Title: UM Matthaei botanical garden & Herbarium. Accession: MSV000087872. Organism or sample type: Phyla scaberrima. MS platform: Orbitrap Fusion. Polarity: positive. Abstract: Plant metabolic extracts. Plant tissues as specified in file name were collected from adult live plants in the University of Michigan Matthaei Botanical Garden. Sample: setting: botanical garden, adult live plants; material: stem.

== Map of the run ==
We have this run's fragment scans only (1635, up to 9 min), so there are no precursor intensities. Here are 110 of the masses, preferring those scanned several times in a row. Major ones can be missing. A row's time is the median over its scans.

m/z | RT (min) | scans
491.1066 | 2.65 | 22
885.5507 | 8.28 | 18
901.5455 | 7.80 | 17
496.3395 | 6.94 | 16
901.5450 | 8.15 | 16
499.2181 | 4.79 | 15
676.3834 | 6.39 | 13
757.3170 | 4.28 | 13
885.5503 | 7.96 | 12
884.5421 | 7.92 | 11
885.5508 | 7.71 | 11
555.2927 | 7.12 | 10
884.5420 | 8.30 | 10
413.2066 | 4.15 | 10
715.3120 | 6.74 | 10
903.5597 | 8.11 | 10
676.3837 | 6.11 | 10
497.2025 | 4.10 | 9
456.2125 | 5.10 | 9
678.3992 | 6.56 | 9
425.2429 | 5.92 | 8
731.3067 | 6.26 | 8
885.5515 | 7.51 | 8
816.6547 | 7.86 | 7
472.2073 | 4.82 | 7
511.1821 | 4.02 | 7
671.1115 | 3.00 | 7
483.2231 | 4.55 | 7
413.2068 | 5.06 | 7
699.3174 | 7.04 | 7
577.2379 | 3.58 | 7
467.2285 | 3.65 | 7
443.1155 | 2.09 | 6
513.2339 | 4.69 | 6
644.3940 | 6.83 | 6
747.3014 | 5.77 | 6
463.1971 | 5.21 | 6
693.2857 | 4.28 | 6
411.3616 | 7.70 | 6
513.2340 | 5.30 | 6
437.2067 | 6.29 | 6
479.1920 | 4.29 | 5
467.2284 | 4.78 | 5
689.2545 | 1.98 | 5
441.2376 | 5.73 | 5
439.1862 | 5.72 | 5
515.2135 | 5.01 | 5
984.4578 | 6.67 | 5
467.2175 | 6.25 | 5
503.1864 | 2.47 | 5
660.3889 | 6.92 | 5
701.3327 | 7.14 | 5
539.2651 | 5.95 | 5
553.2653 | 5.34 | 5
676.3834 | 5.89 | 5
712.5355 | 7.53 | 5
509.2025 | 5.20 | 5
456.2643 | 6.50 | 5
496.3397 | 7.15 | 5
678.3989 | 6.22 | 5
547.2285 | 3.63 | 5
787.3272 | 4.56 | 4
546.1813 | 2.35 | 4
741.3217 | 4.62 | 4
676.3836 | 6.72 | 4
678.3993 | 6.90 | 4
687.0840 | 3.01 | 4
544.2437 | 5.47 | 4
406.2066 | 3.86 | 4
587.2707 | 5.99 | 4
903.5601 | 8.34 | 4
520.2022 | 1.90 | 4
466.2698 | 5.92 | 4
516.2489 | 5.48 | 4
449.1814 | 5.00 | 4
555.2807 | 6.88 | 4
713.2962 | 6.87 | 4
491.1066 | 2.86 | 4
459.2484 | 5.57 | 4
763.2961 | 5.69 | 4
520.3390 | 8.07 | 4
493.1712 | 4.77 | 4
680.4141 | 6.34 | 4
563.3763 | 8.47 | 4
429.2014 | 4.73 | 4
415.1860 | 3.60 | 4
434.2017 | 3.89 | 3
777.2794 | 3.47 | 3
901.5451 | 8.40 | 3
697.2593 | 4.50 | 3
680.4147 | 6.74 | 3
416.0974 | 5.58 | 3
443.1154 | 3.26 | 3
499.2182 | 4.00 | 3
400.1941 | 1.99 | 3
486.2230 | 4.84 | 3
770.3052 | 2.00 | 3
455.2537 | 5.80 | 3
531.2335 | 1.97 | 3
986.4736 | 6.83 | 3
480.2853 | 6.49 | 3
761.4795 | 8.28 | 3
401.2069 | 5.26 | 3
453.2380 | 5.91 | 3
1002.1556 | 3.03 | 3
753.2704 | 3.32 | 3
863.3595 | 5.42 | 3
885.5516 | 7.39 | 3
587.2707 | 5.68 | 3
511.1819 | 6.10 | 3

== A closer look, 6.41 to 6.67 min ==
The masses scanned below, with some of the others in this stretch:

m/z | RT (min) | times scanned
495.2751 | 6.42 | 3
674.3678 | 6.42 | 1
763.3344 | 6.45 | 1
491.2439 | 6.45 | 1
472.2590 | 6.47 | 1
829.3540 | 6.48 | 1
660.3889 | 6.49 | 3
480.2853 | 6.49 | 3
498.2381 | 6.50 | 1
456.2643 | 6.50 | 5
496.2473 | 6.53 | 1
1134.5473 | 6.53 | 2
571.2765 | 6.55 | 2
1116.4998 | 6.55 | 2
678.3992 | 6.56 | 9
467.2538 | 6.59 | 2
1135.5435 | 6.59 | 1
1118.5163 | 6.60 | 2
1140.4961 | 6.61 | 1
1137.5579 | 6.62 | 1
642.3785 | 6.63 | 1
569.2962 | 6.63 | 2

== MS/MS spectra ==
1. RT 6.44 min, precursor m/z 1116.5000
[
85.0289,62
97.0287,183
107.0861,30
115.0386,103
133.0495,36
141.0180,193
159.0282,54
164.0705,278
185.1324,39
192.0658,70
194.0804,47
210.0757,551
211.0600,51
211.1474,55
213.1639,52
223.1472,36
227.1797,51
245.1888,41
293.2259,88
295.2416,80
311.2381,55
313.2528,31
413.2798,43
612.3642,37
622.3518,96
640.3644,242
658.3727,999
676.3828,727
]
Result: Fragments with one fitting formula: 141.0180 C6H5O4+, 115.0386 C5H7O3+, 97.0287 C5H5O2+.

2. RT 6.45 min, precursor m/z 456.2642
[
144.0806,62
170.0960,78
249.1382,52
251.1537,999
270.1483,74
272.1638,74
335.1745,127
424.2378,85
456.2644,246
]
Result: Composition C29H34N3O2+; not identified further. (p = 0.96)

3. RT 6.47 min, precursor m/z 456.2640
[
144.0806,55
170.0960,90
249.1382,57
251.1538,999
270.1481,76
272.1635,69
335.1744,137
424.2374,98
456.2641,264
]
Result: Assigned ions: 424.2374 C28H30N3O+, 335.1744 C21H23N2O2+, 251.1538 C17H19N2+, 170.0960 C12H12N+. Composition C29H34N3O2+; not identified further. (p = 0.96)

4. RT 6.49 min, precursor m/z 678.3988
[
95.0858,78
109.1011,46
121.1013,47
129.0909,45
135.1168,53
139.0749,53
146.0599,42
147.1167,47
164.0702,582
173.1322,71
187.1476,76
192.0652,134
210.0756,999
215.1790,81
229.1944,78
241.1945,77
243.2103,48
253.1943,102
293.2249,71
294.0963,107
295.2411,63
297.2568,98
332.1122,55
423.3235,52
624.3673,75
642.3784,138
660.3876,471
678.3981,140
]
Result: Ion formula probably C40H56NO8+. (p = 0.77)

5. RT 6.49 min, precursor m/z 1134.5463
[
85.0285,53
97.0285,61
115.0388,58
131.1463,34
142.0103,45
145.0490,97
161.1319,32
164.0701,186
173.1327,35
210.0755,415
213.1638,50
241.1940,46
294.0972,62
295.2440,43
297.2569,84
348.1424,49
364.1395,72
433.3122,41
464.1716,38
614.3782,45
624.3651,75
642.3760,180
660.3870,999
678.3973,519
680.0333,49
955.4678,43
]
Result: Ion formula probably C55H85NNaO22+. Another ion of the same compound would help confirm this. (p = 0.58)

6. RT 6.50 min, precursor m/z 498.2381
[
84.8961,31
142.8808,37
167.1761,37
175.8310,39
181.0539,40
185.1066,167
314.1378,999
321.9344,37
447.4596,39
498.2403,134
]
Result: Candidate ion formulas, none certain: C30H32N3O4+ 0.31.

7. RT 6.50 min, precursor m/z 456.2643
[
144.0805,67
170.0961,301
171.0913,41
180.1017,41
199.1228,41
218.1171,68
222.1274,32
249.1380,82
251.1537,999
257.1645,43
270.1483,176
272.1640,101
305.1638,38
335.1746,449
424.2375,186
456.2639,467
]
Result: Composition C29H34N3O2+; not identified further. (p = 0.96)

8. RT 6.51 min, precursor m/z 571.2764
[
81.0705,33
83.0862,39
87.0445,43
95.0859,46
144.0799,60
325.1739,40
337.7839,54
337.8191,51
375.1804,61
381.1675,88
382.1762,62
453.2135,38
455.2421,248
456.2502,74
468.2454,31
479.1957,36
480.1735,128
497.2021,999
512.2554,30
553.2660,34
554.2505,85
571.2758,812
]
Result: Candidate ion formulas, none certain: C29H39N4O8+ 0.31.

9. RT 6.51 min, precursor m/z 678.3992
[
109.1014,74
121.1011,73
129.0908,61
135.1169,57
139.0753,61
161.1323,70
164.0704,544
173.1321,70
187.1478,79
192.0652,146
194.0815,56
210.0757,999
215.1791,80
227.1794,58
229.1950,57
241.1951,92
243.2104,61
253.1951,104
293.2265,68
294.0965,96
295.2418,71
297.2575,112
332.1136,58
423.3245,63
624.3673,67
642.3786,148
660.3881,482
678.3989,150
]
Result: Peaks explained: 210.0757 C10H12NO4+, 164.0704 C9H10NO2+. Ion formula probably C40H56NO8+. (p = 0.77)

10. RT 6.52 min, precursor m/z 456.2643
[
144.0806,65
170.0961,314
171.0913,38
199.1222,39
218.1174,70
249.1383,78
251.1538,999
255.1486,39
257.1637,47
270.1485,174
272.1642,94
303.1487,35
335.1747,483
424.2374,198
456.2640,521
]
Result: Fragment formulas: 424.2374 C28H30N3O+, 335.1747 C21H23N2O2+, 272.1642 C17H22NO2+, 270.1485 C17H20NO2+, 251.1538 C17H19N2+, 170.0961 C12H12N+. Composition C29H34N3O2+; not identified further. (p = 0.96)

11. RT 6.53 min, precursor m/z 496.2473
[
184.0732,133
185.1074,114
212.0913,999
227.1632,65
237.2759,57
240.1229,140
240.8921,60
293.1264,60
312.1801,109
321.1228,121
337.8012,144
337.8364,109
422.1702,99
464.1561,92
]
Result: Candidate ion formulas, none certain: C24H38N3O6S+ 0.16.

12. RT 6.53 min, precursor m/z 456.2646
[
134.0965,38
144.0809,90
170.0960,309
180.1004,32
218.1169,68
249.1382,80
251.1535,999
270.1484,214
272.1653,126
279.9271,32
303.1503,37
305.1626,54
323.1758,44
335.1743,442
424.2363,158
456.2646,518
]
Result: Peaks explained: 335.1743 C21H23N2O2+, 270.1484 C17H20NO2+, 251.1535 C17H19N2+, 249.1382 C17H17N2+, 170.0960 C12H12N+, 144.0809 C10H10N+. Composition C29H34N3O2+; not identified further. (p = 0.96)

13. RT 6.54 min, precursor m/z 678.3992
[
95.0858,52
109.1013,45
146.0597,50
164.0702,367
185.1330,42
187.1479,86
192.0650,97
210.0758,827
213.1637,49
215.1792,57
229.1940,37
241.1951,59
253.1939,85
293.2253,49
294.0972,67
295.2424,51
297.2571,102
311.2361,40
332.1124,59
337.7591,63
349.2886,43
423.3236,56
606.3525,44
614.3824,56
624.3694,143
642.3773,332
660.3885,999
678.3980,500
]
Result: Ion formula probably C40H56NO8+. (p = 0.77)

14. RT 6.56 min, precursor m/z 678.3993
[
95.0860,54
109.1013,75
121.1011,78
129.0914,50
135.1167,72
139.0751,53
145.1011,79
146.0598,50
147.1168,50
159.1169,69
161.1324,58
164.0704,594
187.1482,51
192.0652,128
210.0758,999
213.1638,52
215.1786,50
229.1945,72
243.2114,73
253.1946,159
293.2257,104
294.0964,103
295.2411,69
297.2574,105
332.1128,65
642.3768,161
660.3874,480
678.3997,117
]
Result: Ion formula probably C40H56NO8+. (p = 0.77)

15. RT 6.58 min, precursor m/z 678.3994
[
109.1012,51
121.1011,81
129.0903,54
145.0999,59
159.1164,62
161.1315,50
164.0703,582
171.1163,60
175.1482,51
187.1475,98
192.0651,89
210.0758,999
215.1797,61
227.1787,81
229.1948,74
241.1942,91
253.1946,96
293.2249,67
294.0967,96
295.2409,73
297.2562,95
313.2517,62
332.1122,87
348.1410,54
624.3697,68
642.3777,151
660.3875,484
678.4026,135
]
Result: Ion formula probably C40H56NO8+. (p = 0.77)

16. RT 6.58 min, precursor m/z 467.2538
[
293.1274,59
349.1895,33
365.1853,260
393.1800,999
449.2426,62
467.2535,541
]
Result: Assigned product ions: 449.2426 C27H33N2O4+, 393.1800 C23H25N2O4+, 365.1853 C22H25N2O3+. Likely formula C27H34N2O5 ([M+H]+, ion C27H35N2O5+). (p = 0.73)

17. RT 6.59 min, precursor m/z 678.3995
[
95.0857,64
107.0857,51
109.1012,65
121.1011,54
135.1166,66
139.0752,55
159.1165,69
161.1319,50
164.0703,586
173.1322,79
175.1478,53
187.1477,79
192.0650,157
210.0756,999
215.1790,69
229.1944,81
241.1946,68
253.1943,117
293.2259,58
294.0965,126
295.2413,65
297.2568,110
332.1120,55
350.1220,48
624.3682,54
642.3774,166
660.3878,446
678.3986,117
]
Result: Fragment formulas: 660.3878 C40H54NO7+, 210.0756 C10H12NO4+, 164.0703 C9H10NO2+. Ion formula probably C40H56NO8+. (p = 0.77)

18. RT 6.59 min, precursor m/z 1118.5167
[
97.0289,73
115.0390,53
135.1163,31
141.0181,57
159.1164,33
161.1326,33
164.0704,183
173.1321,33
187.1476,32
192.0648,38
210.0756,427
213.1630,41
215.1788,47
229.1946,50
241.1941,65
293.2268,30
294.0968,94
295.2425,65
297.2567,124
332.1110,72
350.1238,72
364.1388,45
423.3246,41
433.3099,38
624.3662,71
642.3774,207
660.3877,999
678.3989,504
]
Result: Fragments with one fitting formula: 141.0181 C6H5O4+, 115.0390 C5H7O3+.

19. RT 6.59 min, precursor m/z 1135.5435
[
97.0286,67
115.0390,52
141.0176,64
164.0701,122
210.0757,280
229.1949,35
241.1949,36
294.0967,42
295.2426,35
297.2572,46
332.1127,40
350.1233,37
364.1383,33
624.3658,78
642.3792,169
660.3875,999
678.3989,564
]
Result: Fragments with one fitting formula: 115.0390 C5H7O3+, 97.0286 C5H5O2+.

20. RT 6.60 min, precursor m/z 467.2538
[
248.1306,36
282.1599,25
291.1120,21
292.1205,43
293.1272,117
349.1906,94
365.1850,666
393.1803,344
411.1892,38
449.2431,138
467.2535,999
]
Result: Likely formula C27H34N2O5 ([M+H]+, ion C27H35N2O5+). (p = 0.73)

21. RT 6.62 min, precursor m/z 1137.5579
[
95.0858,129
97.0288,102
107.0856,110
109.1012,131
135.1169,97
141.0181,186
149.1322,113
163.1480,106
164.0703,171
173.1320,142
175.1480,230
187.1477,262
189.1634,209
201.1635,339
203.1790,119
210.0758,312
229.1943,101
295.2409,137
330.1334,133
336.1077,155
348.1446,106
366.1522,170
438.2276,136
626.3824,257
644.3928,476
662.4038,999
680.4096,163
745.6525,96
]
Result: Fragments with one fitting formula: 173.1320 C13H17+, 149.1322 C11H17+, 141.0181 C6H5O4+, 109.1012 C8H13+, 95.0858 C7H11+.

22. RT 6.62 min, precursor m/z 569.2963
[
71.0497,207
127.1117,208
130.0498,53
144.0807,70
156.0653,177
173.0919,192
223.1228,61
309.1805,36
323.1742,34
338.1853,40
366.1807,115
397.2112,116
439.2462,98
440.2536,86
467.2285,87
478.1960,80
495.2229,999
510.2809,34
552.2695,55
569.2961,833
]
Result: Likely formula C30H40N4O7 ([M+H]+, ion C30H41N4O7+). (p = 0.79)

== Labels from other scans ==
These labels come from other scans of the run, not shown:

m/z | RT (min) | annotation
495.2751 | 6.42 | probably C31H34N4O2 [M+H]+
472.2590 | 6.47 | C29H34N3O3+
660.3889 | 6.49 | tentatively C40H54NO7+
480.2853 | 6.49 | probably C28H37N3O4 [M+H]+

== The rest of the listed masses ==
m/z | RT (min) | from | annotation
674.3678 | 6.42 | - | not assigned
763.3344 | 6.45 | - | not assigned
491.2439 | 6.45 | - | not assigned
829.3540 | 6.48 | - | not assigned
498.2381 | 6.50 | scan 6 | not assigned
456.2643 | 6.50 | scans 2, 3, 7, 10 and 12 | C29H34N3O2+
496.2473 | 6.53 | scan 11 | not assigned
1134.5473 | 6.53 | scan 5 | tentatively C55H85NNaO22+
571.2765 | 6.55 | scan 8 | not assigned
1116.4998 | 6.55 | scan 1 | not assigned
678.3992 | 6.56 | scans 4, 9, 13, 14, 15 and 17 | tentatively C40H56NO8+
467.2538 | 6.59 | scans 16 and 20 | probably C27H34N2O5 [M+H]+
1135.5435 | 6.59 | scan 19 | not assigned
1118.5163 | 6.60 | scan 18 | not assigned
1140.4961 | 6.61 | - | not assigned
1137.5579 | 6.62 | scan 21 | not assigned
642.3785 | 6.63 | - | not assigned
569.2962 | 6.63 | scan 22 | probably C30H40N4O7 [M+H]+